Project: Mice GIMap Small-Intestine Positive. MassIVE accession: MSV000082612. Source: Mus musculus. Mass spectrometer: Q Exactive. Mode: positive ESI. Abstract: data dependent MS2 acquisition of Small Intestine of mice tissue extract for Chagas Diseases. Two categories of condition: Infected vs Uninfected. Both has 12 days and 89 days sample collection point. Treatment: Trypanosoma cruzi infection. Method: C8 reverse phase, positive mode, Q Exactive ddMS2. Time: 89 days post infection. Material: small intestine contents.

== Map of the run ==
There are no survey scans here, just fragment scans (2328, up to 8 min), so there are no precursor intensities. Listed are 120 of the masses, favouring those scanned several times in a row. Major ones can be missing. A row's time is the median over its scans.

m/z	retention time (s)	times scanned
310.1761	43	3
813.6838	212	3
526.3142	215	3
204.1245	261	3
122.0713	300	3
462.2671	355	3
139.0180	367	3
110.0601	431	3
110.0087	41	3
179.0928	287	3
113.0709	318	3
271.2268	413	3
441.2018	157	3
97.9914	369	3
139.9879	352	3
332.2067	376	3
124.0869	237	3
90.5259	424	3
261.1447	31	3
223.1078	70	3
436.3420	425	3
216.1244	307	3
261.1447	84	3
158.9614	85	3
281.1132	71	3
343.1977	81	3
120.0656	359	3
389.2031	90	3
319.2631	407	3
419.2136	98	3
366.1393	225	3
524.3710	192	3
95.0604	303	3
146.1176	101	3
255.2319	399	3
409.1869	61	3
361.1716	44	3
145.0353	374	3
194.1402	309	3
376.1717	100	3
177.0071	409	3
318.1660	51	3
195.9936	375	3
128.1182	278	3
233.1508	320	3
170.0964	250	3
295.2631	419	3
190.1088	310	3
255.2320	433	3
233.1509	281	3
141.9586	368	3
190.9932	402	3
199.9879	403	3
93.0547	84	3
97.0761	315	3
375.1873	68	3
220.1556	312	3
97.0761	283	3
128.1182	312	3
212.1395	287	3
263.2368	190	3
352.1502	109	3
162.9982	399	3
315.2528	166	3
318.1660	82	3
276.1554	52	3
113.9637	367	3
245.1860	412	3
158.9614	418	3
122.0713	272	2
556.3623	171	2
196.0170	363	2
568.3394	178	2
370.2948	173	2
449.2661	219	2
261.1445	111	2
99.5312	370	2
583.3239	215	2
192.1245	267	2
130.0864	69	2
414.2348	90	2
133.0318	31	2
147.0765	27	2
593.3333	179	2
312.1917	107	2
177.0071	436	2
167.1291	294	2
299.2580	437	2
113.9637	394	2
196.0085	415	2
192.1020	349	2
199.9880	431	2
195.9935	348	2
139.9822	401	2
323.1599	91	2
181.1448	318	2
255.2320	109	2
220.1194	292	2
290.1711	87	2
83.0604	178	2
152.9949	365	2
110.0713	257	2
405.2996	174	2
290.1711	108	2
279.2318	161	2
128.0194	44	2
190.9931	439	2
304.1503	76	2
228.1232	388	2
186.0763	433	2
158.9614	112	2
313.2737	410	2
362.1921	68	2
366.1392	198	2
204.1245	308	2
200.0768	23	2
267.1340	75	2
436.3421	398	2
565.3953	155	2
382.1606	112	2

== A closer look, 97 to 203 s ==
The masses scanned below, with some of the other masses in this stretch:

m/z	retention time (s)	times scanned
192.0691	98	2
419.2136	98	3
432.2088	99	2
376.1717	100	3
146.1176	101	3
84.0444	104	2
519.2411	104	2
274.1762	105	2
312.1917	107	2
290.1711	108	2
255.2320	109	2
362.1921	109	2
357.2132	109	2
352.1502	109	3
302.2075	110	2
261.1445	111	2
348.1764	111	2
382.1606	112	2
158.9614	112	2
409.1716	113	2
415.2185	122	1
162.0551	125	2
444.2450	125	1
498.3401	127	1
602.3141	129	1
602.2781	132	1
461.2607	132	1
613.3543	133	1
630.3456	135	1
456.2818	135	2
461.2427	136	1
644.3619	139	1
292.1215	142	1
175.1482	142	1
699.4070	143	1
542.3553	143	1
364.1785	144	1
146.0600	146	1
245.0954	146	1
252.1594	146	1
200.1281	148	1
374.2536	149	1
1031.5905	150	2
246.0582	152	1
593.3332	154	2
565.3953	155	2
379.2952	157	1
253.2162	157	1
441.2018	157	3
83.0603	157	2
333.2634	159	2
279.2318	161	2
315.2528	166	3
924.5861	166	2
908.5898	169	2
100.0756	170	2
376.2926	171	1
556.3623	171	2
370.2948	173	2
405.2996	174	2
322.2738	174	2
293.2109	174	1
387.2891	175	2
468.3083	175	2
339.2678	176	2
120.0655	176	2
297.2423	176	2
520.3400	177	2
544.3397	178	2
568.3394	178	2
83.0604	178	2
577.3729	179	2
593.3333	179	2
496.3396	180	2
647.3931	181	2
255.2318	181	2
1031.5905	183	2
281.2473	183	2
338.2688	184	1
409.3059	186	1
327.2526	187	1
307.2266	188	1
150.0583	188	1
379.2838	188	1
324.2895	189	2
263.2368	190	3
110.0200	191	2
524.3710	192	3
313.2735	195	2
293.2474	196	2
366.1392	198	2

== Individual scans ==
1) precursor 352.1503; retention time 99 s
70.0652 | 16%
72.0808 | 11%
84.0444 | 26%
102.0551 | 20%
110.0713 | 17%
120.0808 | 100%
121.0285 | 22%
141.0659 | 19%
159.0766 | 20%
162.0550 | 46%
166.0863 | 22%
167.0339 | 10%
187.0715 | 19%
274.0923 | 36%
Likely formula C16H21N3O6 ([M+H]+, ion C16H22N3O6+).
Peak assignments: m/z 70.0652 C4H8N+; m/z 72.0808 C4H10N+; m/z 84.0444 C4H6NO+; m/z 102.0551 C4H8NO2+; m/z 110.0713 C5H8N3+; m/z 120.0808 C8H10N+; m/z 121.0285 C7H5O2+; m/z 141.0659 C6H9N2O2+; m/z 159.0766 C6H11N2O3+ (C10H11NO3 lost); m/z 162.0550 C9H8NO2+ (C7H14N2O4 lost); m/z 166.0863 C9H12NO2+ (C7H10N2O4 lost); m/z 167.0339 C8H7O4+ (C8H15N3O2 lost); m/z 187.0715 C7H11N2O4+ (C9H11NO2 lost)
Chance of each structure for C16H21N3O6 [M+H]+: Gly-Glu-Phe, NCC(=O)NC(CCC(=O)O)C(=O)NC(Cc1ccccc1)C(=O)O (0.12); Glu-Gly-Phe, NC(CCC(=O)O)C(=O)NCC(=O)NC(Cc1ccccc1)C(=O)O (0.03); other (0.85)

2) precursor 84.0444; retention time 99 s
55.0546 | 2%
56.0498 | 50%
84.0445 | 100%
Ion formula C4H6NO+; adduct and structure open. May be an in-source fragment.
Peak assignments: m/z 56.0498 C3H6N+ (CO lost); m/z 84.0445 C4H6NO+ (precursor)

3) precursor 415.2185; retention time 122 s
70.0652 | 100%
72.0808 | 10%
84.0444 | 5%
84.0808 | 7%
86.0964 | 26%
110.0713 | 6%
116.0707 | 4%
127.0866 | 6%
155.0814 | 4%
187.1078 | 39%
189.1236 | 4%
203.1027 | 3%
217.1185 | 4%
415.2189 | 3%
Likely formula C18H30N4O7 ([M+H]+, ion C18H31N4O7+). Likely class: Polypeptides.
Peak assignments: m/z 70.0652 C4H8N+; m/z 72.0808 C4H10N+; m/z 84.0444 C4H6NO+; m/z 84.0808 C5H10N+; m/z 86.0964 C5H12N+; m/z 110.0713 C5H8N3+; m/z 116.0707 C5H10NO2+; m/z 127.0866 C6H11N2O+; m/z 187.1078 C8H15N2O3+; m/z 189.1236 C8H17N2O3+; m/z 415.2189 C18H31N4O7+ (precursor)

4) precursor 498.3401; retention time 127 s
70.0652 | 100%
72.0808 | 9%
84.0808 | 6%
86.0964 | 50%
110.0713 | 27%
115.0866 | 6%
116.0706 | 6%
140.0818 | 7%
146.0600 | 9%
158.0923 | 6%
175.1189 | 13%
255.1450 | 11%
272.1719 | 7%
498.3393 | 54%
Ion formula C23H44N7O5+; adduct and structure open. Likely class: Polypeptides.
Peak assignments: m/z 70.0652 C4H8N+; m/z 72.0808 C4H10N+; m/z 84.0808 C5H10N+; m/z 86.0964 C5H12N+; m/z 110.0713 C5H8N3+; m/z 115.0866 C5H11N2O+; m/z 116.0706 C5H10NO2+; m/z 140.0818 C6H10N3O+; m/z 146.0600 C9H8NO+; m/z 158.0923 C6H12N3O2+; m/z 175.1189 C6H15N4O2+; m/z 255.1450 C11H19N4O3+; m/z 272.1719 C11H22N5O3+; m/z 498.3393 C23H44N7O5+ (precursor)

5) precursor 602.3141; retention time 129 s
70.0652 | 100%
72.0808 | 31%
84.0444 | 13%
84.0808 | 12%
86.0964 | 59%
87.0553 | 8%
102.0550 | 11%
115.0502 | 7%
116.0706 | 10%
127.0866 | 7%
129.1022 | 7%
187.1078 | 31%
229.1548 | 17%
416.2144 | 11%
Likely formula C25H43N7O10 ([M+H]+, ion C25H44N7O10+). Likely class: Polypeptides.
Peak assignments: m/z 70.0652 C4H8N+; m/z 72.0808 C4H10N+; m/z 84.0444 C4H6NO+; m/z 84.0808 C5H10N+; m/z 86.0964 C5H12N+; m/z 87.0553 C3H7N2O+; m/z 102.0550 C4H8NO2+; m/z 115.0502 C4H7N2O2+; m/z 116.0706 C5H10NO2+; m/z 127.0866 C6H11N2O+; m/z 129.1022 C6H13N2O+; m/z 187.1078 C8H15N2O3+; m/z 229.1548 C11H21N2O3+; m/z 416.2144 C17H30N5O7+ (C8H14N2O3 lost)

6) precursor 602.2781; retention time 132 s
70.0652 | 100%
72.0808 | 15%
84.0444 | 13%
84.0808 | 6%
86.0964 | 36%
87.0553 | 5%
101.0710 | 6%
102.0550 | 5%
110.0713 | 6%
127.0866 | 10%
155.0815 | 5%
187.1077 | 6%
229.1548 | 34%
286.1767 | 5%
Ion formula C24H40N7O11+; adduct and structure open. Likely class: Polypeptides.
Peak assignments: m/z 70.0652 C4H8N+; m/z 72.0808 C4H10N+; m/z 84.0444 C4H6NO+; m/z 84.0808 C5H10N+; m/z 86.0964 C5H12N+; m/z 87.0553 C3H7N2O+; m/z 101.0710 C4H9N2O+; m/z 102.0550 C4H8NO2+; m/z 110.0713 C5H8N3+; m/z 127.0866 C6H11N2O+; m/z 155.0815 C7H11N2O2+; m/z 187.1077 C8H15N2O3+; m/z 229.1548 C11H21N2O3+

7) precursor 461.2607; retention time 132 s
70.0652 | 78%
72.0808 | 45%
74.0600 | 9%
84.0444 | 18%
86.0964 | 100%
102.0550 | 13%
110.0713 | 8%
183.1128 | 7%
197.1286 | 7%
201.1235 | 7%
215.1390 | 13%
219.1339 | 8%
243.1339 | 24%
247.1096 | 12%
Likely formula C20H36N4O8 ([M+H]+, ion C20H37N4O8+).
Peak assignments: m/z 70.0652 C4H8N+; m/z 72.0808 C4H10N+; m/z 74.0600 C3H8NO+; m/z 84.0444 C4H6NO+; m/z 86.0964 C5H12N+; m/z 102.0550 C4H8NO2+; m/z 110.0713 C5H8N3+; m/z 183.1128 C9H15N2O2+; m/z 197.1286 C10H17N2O2+; m/z 201.1235 C9H17N2O3+; m/z 215.1390 C10H19N2O3+; m/z 219.1339 C9H19N2O4+; m/z 243.1339 C11H19N2O4+; m/z 247.1096 C16H13N3+•

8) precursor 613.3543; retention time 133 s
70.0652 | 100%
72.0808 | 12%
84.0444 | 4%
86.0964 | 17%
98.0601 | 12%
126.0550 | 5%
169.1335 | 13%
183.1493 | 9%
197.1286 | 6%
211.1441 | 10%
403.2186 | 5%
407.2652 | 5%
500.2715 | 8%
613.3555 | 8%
Likely formula C28H48N6O9 ([M+H]+, ion C28H49N6O9+). Likely class: Polypeptides.
Peak assignments: m/z 70.0652 C4H8N+; m/z 72.0808 C4H10N+; m/z 86.0964 C5H12N+; m/z 98.0601 C5H8NO+; m/z 126.0550 C6H8NO2+; m/z 169.1335 C9H17N2O+; m/z 183.1493 C10H19N2O+; m/z 197.1286 C10H17N2O2+; m/z 211.1441 C11H19N2O2+; m/z 403.2186 C17H31N4O7+; m/z 500.2715 C22H38N5O8+ (C6H11NO lost); m/z 613.3555 C28H49N6O9+ (precursor)
Chance of each structure for C28H48N6O9 [M+H]+: CC(C)CC(N)C(=O)N1CCCC1C(=O)N1CCCC1C(=O)NC(C(=O)NC(C(=O)NC(CO)C(=O)O)C(C)O)C(C)C (in silico) (0.11); other (0.89)

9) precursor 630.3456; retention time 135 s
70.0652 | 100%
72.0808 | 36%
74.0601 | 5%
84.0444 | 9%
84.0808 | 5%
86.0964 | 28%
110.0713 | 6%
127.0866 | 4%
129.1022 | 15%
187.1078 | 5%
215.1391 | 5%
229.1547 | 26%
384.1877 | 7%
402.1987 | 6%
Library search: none. No confident formula. Fragments with one fitting formula: 129.1022 C6H13N2O+, 110.0713 C5H8N3+, 86.0964 C5H12N+, 84.0444 C4H6NO+, 74.0601 C3H8NO+, 72.0808 C4H10N+, 70.0652 C4H8N+.

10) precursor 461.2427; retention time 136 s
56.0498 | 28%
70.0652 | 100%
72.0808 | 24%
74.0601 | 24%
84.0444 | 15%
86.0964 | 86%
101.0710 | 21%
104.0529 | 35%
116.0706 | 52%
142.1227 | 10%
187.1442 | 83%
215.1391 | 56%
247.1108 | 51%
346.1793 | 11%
Likely formula C20H36N4O6S ([M+H]+, ion C20H37N4O6S+). Likely class: Carboxylic acids and derivatives.
Peak assignments: m/z 56.0498 C3H6N+; m/z 70.0652 C4H8N+; m/z 72.0808 C4H10N+; m/z 74.0601 C3H8NO+; m/z 84.0444 C4H6NO+; m/z 86.0964 C5H12N+; m/z 101.0710 C4H9N2O+; m/z 104.0529 C4H10NS+; m/z 116.0706 C5H10NO2+; m/z 142.1227 C8H16NO+; m/z 187.1442 C9H19N2O2+; m/z 215.1391 C10H19N2O3+; m/z 247.1108 C10H19N2O3S+; m/z 346.1793 C15H28N3O4S+ (C5H9NO2 lost)

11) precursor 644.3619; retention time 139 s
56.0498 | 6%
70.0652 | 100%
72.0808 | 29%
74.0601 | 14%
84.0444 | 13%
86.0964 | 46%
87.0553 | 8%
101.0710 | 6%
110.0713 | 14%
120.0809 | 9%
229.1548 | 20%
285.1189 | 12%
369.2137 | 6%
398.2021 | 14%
Likely formula C28H49N7O10 ([M+H]+, ion C28H50N7O10+).
Peak assignments: m/z 56.0498 C3H6N+; m/z 70.0652 C4H8N+; m/z 72.0808 C4H10N+; m/z 74.0601 C3H8NO+; m/z 84.0444 C4H6NO+; m/z 86.0964 C5H12N+; m/z 87.0553 C3H7N2O+; m/z 101.0710 C4H9N2O+; m/z 110.0713 C5H8N3+; m/z 120.0809 C8H10N+; m/z 229.1548 C11H21N2O3+; m/z 369.2137 C17H29N4O5+; m/z 398.2021 C16H32NO10+

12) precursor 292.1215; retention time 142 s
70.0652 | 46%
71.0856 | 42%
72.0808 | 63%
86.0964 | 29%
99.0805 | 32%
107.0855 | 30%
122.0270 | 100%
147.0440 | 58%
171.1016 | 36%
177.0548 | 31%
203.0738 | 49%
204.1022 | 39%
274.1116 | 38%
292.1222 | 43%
Likely formula C12H21NO5S ([M+H]+, ion C12H22NO5S+). Likely class: Carboxylic acids and derivatives.
Peak assignments: m/z 70.0652 C4H8N+; m/z 71.0856 C5H11+; m/z 72.0808 C4H10N+; m/z 86.0964 C5H12N+; m/z 99.0805 C6H11O+ (C6H11NO4S lost); m/z 107.0855 C8H11+ (C4H11NO5S lost); m/z 122.0270 C3H8NO2S+ (C9H14O3 lost); m/z 147.0440 C9H7O2+; m/z 171.1016 C9H15O3+ (C3H7NO2S lost); m/z 177.0548 C10H9O3+; m/z 203.0738 C9H15O3S+ (C3H7NO2 lost); m/z 204.1022 C12H14NO2+; m/z 274.1116 C12H20NO4S+ (H2O lost); m/z 292.1222 C12H22NO5S+ (precursor)

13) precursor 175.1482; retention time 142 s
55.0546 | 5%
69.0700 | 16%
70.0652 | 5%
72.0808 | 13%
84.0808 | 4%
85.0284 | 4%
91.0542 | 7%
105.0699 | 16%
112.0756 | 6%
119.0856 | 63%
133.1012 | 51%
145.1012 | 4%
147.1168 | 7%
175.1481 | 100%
Ion formula C13H19+; adduct and structure open.
Peak assignments: m/z 55.0546 C4H7+ (C9H12 lost); m/z 69.0700 C5H9+ (C8H10 lost); m/z 91.0542 C7H7+ (C6H12 lost); m/z 105.0699 C8H9+ (C5H10 lost); m/z 119.0856 C9H11+ (C4H8 lost); m/z 133.1012 C10H13+ (C3H6 lost); m/z 145.1012 C11H13+ (C2H6 lost); m/z 147.1168 C11H15+ (C2H4 lost); m/z 175.1481 C13H19+ (precursor)
Chance of each structure for C13H20O [M+H-H2O]+: 2,5,5-trimethyl-1,3,6,7-tetrahydronaphthalen-2-ol, CC1(O)CC=C2C(=CCCC2(C)C)C1 (0.12); CC1=CC2=CC(O)CC(C)(C)C2CC1 (in silico) (0.03); other (0.85)

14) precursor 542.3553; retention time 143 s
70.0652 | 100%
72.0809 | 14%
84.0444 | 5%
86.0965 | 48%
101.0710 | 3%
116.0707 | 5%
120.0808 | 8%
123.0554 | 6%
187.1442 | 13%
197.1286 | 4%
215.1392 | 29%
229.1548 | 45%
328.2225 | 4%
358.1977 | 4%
Likely formula C26H47N5O7 ([M+H]+, ion C26H48N5O7+). Likely class: Polypeptides.
Peak assignments: m/z 70.0652 C4H8N+; m/z 72.0809 C4H10N+; m/z 84.0444 C4H6NO+; m/z 86.0965 C5H12N+; m/z 116.0707 C5H10NO2+; m/z 120.0808 C8H10N+; m/z 123.0554 C6H7N2O+; m/z 187.1442 C9H19N2O2+; m/z 215.1392 C10H19N2O3+; m/z 229.1548 C11H21N2O3+; m/z 328.2225 C16H30N3O4+

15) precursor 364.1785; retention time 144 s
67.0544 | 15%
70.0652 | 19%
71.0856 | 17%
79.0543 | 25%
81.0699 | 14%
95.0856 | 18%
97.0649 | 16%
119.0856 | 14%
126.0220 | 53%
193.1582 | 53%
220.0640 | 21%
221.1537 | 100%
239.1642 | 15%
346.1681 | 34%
Likely formula C16H29NO6S ([M+H]+, ion C16H30NO6S+). Likely class: Fatty Acyls.
Peak assignments: m/z 67.0544 C5H7+; m/z 70.0652 C4H8N+; m/z 71.0856 C5H11+; m/z 79.0543 C6H7+; m/z 81.0699 C6H9+; m/z 95.0856 C7H11+; m/z 97.0649 C6H9O+; m/z 119.0856 C9H11+; m/z 126.0220 C2H8NO3S+; m/z 193.1582 C13H21O+ (C3H9NO5S lost); m/z 220.0640 C8H14NO4S+ (C8H16O2 lost); m/z 221.1537 C14H21O2+; m/z 239.1642 C14H23O3+ (C2H7NO3S lost); m/z 346.1681 C16H28NO5S+ (H2O lost)
Chance of each structure for C16H29NO6S [M+H]+: CCCCCC(=O)CCC(=O)CCCCC(=O)NCCS(=O)(=O)O (in silico) (0.15); CCCCCC(=O)CCCC(=O)CCCC(=O)NCCS(=O)(=O)O (in silico) (0.03); other (0.82)

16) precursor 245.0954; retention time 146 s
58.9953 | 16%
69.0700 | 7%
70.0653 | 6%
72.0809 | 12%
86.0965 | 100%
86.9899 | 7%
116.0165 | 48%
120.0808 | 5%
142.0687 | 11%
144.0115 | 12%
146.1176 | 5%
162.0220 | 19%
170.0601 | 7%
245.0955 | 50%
Best ion formula, uncertain: C10H17N2O3S+. Likely class: Carboxylic acids and derivatives.
Peak assignments: m/z 58.9953 C2H3S+ (C8H14N2O3 lost); m/z 69.0700 C5H9+ (C5H8N2O3S lost); m/z 70.0653 C4H8N+ (C6H9NO3S lost); m/z 72.0809 C4H10N+ (C6H7NO3S lost); m/z 86.0965 C5H12N+ (C5H5NO3S lost); m/z 86.9899 C3H3OS+ (C7H14N2O2 lost); m/z 116.0165 C4H6NOS+ (C6H11NO2 lost); m/z 120.0808 C8H10N+ (C2H7NO3S lost); m/z 142.0687 C7H12NS+ (C3H5NO3 lost); m/z 144.0115 C5H6NO2S+ (C5H11NO lost); m/z 146.1176 C7H16NO2+ (C3HNOS lost); m/z 162.0220 C5H8NO3S+ (C5H9N lost); m/z 245.0955 C10H17N2O3S+ (precursor)
Chance of each structure for C10H18N2O4S [M+H-H2O]+: CCCCC(=O)NC(CS)C(=O)NCC(=O)O (in silico) (0.12); other (0.88)

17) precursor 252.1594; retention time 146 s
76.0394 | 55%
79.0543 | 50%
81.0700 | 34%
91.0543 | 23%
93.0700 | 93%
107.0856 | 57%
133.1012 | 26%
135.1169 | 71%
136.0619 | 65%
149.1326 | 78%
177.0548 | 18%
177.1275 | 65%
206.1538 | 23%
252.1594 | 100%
Ion formula C14H22NO3+; adduct and structure open. Likely class: Carboxylic acids and derivatives.
Peak assignments: m/z 76.0394 C2H6NO2+ (C12H16O lost); m/z 79.0543 C6H7+ (C8H15NO3 lost); m/z 81.0700 C6H9+ (C8H13NO3 lost); m/z 91.0543 C7H7+ (C7H15NO3 lost); m/z 93.0700 C7H9+ (C7H13NO3 lost); m/z 107.0856 C8H11+ (C6H11NO3 lost); m/z 133.1012 C10H13+ (C4H9NO3 lost); m/z 135.1169 C10H15+ (C4H7NO3 lost); m/z 149.1326 C11H17+ (C3H5NO3 lost); m/z 177.1275 C12H17O+ (C2H5NO2 lost); m/z 206.1538 C13H20NO+ (CH2O2 lost); m/z 252.1594 C14H22NO3+ (precursor)

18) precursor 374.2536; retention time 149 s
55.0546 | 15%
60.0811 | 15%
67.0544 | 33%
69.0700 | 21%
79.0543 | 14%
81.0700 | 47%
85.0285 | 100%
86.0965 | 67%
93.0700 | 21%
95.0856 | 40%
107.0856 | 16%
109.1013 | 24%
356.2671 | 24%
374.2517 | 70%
Lipid: CAR 12:1;O2 (C19H35NO6, [M+H]+). Only the carbons, unsaturation and extra oxygens of the chain are known.
Peak assignments: m/z 55.0546 C4H7+; m/z 60.0811 C3H10N+; m/z 67.0544 C5H7+; m/z 69.0700 C5H9+; m/z 79.0543 C6H7+; m/z 81.0700 C6H9+; m/z 85.0285 C4H5O2+; m/z 86.0965 C5H12N+; m/z 93.0700 C7H9+; m/z 95.0856 C7H11+; m/z 107.0856 C8H11+; m/z 109.1013 C8H13+; m/z 374.2517 C19H36NO6+ (precursor)

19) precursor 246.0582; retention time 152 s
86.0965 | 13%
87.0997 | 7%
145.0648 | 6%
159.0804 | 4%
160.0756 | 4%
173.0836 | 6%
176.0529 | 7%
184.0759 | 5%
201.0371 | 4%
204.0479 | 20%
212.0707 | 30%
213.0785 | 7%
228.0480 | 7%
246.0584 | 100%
Ion formula C13H12NO2S+; adduct and structure open.
Peak assignments: m/z 145.0648 C10H9O+ (C3H3NOS lost); m/z 159.0804 C11H11O+ (C2HNOS lost); m/z 160.0756 C10H10NO+ (C3H2OS lost); m/z 173.0836 C11H11NO+•; m/z 176.0529 C10H10NS+ (C3H2O2 lost); m/z 184.0759 C12H10NO+ (CH2OS lost); m/z 201.0371 C12H9OS+ (CH3NO lost); m/z 204.0479 C11H10NOS+ (C2H2O lost); m/z 212.0707 C13H10NO2+ (H2S lost); m/z 213.0785 C13H11NO2+•; m/z 228.0480 C13H10NOS+ (H2O lost); m/z 246.0584 C13H12NO2S+ (precursor)

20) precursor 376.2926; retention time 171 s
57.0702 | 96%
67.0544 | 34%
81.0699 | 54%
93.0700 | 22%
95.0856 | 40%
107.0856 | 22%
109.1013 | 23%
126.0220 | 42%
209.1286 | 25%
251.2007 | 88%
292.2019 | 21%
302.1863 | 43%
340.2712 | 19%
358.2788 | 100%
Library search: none. No confident formula. Precursor loses 2 H2O to 340.2712. Fragments with one fitting formula: 109.1013 C8H13+, 107.0856 C8H11+, 95.0856 C7H11+, 93.0700 C7H9+, 81.0699 C6H9+, 67.0544 C5H7+, 57.0702 C4H9+.

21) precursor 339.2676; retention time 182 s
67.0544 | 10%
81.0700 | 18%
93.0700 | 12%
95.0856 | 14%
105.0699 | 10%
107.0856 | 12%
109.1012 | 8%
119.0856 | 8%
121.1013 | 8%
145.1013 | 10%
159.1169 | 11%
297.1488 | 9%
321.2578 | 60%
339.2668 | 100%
Best ion formula, uncertain: C24H35O+.
Peak assignments: m/z 67.0544 C5H7+; m/z 81.0700 C6H9+; m/z 93.0700 C7H9+; m/z 95.0856 C7H11+; m/z 105.0699 C8H9+; m/z 107.0856 C8H11+; m/z 109.1012 C8H13+; m/z 119.0856 C9H11+; m/z 121.1013 C9H13+; m/z 145.1013 C11H13+ (C13H22O lost); m/z 159.1169 C12H15+ (C12H20O lost); m/z 321.2578 C24H33+ (H2O lost); m/z 339.2668 C24H35O+ (precursor)

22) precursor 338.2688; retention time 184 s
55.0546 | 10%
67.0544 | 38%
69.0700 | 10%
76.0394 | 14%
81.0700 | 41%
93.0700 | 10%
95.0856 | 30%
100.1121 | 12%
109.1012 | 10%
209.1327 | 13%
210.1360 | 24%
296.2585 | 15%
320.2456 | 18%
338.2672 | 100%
Ion formula C20H36NO3+; adduct and structure open.
Peak assignments: m/z 55.0546 C4H7+; m/z 67.0544 C5H7+; m/z 69.0700 C5H9+; m/z 76.0394 C2H6NO2+; m/z 81.0700 C6H9+; m/z 93.0700 C7H9+; m/z 95.0856 C7H11+; m/z 100.1121 C6H14N+; m/z 109.1012 C8H13+; m/z 296.2585 C18H34NO2+ (C2H2O lost); m/z 338.2672 C20H36NO3+ (precursor)

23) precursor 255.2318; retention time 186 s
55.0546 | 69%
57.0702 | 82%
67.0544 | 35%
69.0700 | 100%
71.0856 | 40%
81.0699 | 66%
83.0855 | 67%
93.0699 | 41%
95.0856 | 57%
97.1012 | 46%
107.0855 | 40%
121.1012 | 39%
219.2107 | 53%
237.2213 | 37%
Ion formula C16H31O2+; adduct and structure open. Likely class: Fatty Acyls.
Peak assignments: m/z 55.0546 C4H7+; m/z 57.0702 C4H9+ (C12H22O2 lost); m/z 67.0544 C5H7+ (C11H24O2 lost); m/z 69.0700 C5H9+ (C11H22O2 lost); m/z 71.0856 C5H11+ (C11H20O2 lost); m/z 81.0699 C6H9+ (C10H22O2 lost); m/z 83.0855 C6H11+ (C10H20O2 lost); m/z 93.0699 C7H9+; m/z 95.0856 C7H11+ (C9H20O2 lost); m/z 97.1012 C7H13+ (C9H18O2 lost); m/z 107.0855 C8H11+; m/z 121.1012 C9H13+; m/z 219.2107 C16H27+ (2 H2O lost); m/z 237.2213 C16H29O+ (H2O lost)

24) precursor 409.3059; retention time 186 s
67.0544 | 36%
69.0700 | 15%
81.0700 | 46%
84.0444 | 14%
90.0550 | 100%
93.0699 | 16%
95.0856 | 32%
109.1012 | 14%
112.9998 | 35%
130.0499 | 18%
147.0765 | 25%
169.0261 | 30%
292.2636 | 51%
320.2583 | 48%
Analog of FA 17:2 amide of alanine; mass difference +71.0371, +C3H5NO. That gives C23H40N2O4 ([M+H]+). The link is tentative.
Peak assignments: m/z 67.0544 C5H7+; m/z 69.0700 C5H9+; m/z 81.0700 C6H9+; m/z 90.0550 C3H8NO2+; m/z 93.0699 C7H9+; m/z 95.0856 C7H11+; m/z 109.1012 C8H13+; m/z 292.2636 C19H34NO+ (C4H7NO3 lost); m/z 320.2583 C20H34NO2+ (C3H7NO2 lost)

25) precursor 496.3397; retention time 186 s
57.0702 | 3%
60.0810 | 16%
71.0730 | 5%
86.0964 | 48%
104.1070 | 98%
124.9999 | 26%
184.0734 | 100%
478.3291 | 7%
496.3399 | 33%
[M+H]+ of LPC 16:0, C24H50NO7P (rule-based lipid annotation). Branching and the place of the chain on the backbone are not determined.
Peak assignments: m/z 60.0810 C3H10N+; m/z 86.0964 C5H12N+; m/z 104.1070 C5H14NO+; m/z 124.9999 C2H6O4P+; m/z 184.0734 C5H15NO4P+; m/z 478.3291 C24H49NO6P+ (H2O lost); m/z 496.3399 C24H51NO7P+ (precursor)

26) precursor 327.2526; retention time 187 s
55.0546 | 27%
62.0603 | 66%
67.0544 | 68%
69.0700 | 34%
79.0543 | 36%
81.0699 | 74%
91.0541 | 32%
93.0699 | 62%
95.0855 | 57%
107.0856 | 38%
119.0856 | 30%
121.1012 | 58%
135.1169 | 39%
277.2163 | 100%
Likely formula C19H34O4 ([M+H]+, ion C19H35O4+). Likely class: Fatty Acyls.
Peak assignments: m/z 55.0546 C4H7+; m/z 67.0544 C5H7+; m/z 69.0700 C5H9+; m/z 79.0543 C6H7+; m/z 81.0699 C6H9+; m/z 91.0541 C7H7+; m/z 93.0699 C7H9+; m/z 95.0855 C7H11+; m/z 107.0856 C8H11+; m/z 119.0856 C9H11+; m/z 121.1012 C9H13+; m/z 135.1169 C10H15+ (C9H20O4 lost); m/z 277.2163 C18H29O2+
Chance of each structure for C19H34O4 [M+H]+: CCCCCC(=O)CCCC(=O)CCCCCCCC(=O)OC (in silico) (0.12); other (0.88)

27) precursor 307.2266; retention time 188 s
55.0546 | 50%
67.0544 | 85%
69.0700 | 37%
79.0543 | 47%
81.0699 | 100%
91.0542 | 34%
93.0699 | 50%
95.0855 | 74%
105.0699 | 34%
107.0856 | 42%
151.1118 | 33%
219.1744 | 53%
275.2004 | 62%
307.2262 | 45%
Ion formula C19H31O3+; adduct and structure open.
Peak assignments: m/z 55.0546 C4H7+; m/z 67.0544 C5H7+; m/z 69.0700 C5H9+; m/z 79.0543 C6H7+; m/z 81.0699 C6H9+; m/z 91.0542 C7H7+; m/z 93.0699 C7H9+; m/z 95.0855 C7H11+; m/z 105.0699 C8H9+; m/z 107.0856 C8H11+; m/z 151.1118 C10H15O+ (C9H16O2 lost); m/z 219.1744 C15H23O+ (C4H8O2 lost); m/z 275.2004 C18H27O2+ (CH4O lost); m/z 307.2262 C19H31O3+ (precursor)

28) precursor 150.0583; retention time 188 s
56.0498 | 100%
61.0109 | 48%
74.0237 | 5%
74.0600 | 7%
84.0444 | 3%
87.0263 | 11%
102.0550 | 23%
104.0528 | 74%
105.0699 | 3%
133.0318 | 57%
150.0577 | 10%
Putatively Methionine (C5H11NO2S, [M+H]+): CSCCC(N)C(=O)O. Belongs to Organic acids and derivatives / Carboxylic acids and derivatives.
Peak assignments: m/z 56.0498 C3H6N+ (C2H6O2S lost); m/z 61.0109 C2H5S+ (C3H7NO2 lost); m/z 74.0237 C2H4NO2+ (C3H8S lost); m/z 74.0600 C3H8NO+ (C2H4OS lost); m/z 84.0444 C4H6NO+; m/z 87.0263 C4H7S+ (CH5NO2 lost); m/z 102.0550 C4H8NO2+ (CH4S lost); m/z 104.0528 C4H10NS+ (CH2O2 lost); m/z 133.0318 C5H9O2S+ (NH3 lost); m/z 150.0577 C5H12NO2S+ (precursor)

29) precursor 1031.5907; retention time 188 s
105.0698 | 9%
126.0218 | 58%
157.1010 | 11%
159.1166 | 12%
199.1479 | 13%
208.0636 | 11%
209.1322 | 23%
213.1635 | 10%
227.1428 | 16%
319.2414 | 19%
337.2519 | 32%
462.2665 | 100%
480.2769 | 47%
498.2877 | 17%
Ion formula C52H91N2O14S2+; adduct and structure open. Likely class: Steroids and steroid derivatives.
Peak assignments: m/z 105.0698 C8H9+; m/z 126.0218 C2H8NO3S+; m/z 157.1010 C12H13+; m/z 159.1166 C12H15+; m/z 199.1479 C15H19+; m/z 208.0636 C7H14NO4S+; m/z 213.1635 C16H21+; m/z 227.1428 C16H19O+; m/z 462.2665 C26H40NO4S+

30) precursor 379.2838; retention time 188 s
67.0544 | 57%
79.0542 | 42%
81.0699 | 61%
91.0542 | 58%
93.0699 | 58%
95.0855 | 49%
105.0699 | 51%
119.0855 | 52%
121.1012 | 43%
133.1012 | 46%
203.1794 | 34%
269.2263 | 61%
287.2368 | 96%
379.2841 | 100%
Ion formula C23H39O4+; adduct and structure open. Likely class: Glycerolipids.
Peak assignments: m/z 67.0544 C5H7+; m/z 79.0542 C6H7+; m/z 81.0699 C6H9+; m/z 91.0542 C7H7+; m/z 93.0699 C7H9+; m/z 95.0855 C7H11+; m/z 105.0699 C8H9+; m/z 119.0855 C9H11+; m/z 121.1012 C9H13+; m/z 133.1012 C10H13+; m/z 203.1794 C15H23+ (C8H16O4 lost); m/z 269.2263 C20H29+; m/z 287.2368 C20H31O+ (C3H8O3 lost); m/z 379.2841 C23H39O4+ (precursor)

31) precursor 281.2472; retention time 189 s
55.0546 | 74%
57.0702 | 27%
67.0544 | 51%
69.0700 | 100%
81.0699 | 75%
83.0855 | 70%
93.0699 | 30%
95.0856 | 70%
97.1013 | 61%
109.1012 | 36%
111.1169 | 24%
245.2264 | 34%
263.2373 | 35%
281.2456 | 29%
Ion formula C18H33O2+; adduct and structure open. Likely class: Fatty Acyls.
Peak assignments: m/z 55.0546 C4H7+; m/z 57.0702 C4H9+; m/z 67.0544 C5H7+; m/z 69.0700 C5H9+; m/z 81.0699 C6H9+; m/z 83.0855 C6H11+ (C12H22O2 lost); m/z 93.0699 C7H9+ (C11H24O2 lost); m/z 95.0856 C7H11+ (C11H22O2 lost); m/z 97.1013 C7H13+ (C11H20O2 lost); m/z 109.1012 C8H13+ (C10H20O2 lost); m/z 111.1169 C8H15+ (C10H18O2 lost); m/z 245.2264 C18H29+ (2 H2O lost); m/z 263.2373 C18H31O+ (H2O lost); m/z 281.2456 C18H33O2+ (precursor)

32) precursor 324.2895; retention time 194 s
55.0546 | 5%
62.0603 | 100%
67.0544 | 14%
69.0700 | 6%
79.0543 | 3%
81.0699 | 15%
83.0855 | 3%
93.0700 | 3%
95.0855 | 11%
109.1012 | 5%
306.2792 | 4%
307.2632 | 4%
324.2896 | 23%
Lipid NAE 18:2 (C20H37NO2, [M+H]+); chains and positions are not fixed.
Peak assignments: m/z 55.0546 C4H7+; m/z 62.0603 C2H8NO+; m/z 67.0544 C5H7+; m/z 69.0700 C5H9+; m/z 81.0699 C6H9+; m/z 95.0855 C7H11+; m/z 109.1012 C8H13+; m/z 307.2632 C20H35O2+ (NH3 lost); m/z 324.2896 C20H38NO2+ (precursor)

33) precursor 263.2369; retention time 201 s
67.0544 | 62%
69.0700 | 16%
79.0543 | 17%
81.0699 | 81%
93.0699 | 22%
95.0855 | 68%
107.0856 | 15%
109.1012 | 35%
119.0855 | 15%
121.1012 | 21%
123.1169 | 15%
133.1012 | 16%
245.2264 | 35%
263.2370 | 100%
Formula only (level 4): ion C18H31O+; adduct uncertain.
Peak assignments: m/z 67.0544 C5H7+ (C13H24O lost); m/z 69.0700 C5H9+ (C13H22O lost); m/z 79.0543 C6H7+ (C12H24O lost); m/z 81.0699 C6H9+ (C12H22O lost); m/z 93.0699 C7H9+ (C11H22O lost); m/z 95.0855 C7H11+ (C11H20O lost); m/z 107.0856 C8H11+ (C10H20O lost); m/z 109.1012 C8H13+ (C10H18O lost); m/z 119.0855 C9H11+ (C9H20O lost); m/z 121.1012 C9H13+ (C9H18O lost); m/z 123.1169 C9H15+ (C9H16O lost); m/z 133.1012 C10H13+ (C8H18O lost); m/z 245.2264 C18H29+ (H2O lost); m/z 263.2370 C18H31O+ (precursor)

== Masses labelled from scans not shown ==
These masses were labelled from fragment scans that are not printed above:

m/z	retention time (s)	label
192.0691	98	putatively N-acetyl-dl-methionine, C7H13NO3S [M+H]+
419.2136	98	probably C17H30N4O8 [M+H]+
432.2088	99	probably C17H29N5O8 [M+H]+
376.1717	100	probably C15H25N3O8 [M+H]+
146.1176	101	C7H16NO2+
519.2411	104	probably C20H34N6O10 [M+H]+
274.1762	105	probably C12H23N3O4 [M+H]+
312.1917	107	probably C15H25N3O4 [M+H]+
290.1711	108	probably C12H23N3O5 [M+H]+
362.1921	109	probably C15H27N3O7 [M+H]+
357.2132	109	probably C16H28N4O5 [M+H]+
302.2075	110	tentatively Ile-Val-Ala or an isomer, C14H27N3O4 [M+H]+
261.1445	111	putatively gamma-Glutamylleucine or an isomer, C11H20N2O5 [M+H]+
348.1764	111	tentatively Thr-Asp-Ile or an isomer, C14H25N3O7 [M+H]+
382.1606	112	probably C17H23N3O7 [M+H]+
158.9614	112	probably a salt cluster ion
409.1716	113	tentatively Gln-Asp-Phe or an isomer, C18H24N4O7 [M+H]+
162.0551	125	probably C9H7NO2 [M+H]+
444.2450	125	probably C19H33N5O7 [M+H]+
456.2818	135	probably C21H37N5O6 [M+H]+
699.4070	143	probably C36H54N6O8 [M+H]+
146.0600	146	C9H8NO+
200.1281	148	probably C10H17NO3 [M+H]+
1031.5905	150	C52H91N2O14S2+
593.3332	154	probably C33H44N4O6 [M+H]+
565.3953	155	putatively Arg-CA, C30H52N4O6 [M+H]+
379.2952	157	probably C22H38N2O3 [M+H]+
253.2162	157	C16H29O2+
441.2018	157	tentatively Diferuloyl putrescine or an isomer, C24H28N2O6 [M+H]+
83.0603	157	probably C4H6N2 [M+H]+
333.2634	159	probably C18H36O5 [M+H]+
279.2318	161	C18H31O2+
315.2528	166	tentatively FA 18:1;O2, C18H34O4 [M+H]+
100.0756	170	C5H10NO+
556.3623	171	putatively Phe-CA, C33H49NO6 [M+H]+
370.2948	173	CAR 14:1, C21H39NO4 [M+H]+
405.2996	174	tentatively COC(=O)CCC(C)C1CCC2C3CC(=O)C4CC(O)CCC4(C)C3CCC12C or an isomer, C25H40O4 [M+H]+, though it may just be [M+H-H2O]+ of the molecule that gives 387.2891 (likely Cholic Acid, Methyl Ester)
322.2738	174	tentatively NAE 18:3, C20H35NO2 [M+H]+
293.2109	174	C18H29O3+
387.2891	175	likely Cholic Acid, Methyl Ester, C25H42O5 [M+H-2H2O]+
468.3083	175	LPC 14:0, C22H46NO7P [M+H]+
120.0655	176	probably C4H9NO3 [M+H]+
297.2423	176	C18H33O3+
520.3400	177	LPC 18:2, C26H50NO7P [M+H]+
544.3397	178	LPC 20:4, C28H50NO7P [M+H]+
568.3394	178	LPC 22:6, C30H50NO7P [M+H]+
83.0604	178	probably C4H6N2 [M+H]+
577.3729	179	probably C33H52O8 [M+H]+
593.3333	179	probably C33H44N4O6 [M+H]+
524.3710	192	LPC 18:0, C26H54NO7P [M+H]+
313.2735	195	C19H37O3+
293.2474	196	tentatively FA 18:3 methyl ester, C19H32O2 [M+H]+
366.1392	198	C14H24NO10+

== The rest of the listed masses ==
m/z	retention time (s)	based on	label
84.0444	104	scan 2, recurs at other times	C4H6NO+ (perhaps background, or a peak's tail)
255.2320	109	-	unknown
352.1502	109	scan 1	probably C16H21N3O6 [M+H]+
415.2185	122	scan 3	probably C18H30N4O7 [M+H]+
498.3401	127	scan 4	C23H44N7O5+
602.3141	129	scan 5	probably C25H43N7O10 [M+H]+
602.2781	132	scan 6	C24H40N7O11+
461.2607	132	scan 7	probably C20H36N4O8 [M+H]+
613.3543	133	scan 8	probably C28H48N6O9 [M+H]+
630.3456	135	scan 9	unknown
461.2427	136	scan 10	probably C20H36N4O6S [M+H]+
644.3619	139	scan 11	probably C28H49N7O10 [M+H]+
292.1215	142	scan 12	probably C12H21NO5S [M+H]+
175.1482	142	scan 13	C13H19+
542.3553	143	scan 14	probably C26H47N5O7 [M+H]+
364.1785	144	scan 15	probably C16H29NO6S [M+H]+
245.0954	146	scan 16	tentatively C10H17N2O3S+
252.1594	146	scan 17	C14H22NO3+
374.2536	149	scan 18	CAR 12:1;O2, C19H35NO6 [M+H]+
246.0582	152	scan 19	C13H12NO2S+
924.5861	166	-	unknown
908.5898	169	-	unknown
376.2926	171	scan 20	unknown
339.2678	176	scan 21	tentatively C24H35O+
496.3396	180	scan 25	LPC 16:0, C24H50NO7P [M+H]+
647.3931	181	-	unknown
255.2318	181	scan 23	C16H31O2+
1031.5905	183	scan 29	C52H91N2O14S2+
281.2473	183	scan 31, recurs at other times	C18H33O2+ (perhaps background, or a peak's tail)
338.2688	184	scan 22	C20H36NO3+
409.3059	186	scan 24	probably C23H40N2O4 [M+H]+
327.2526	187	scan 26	probably C19H34O4 [M+H]+
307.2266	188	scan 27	C19H31O3+
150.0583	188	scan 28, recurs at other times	putatively Methionine, C5H11NO2S [M+H]+ (perhaps background, or a peak's tail)
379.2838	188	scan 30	C23H39O4+
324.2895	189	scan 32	NAE 18:2, C20H37NO2 [M+H]+
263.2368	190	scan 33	C18H31O+
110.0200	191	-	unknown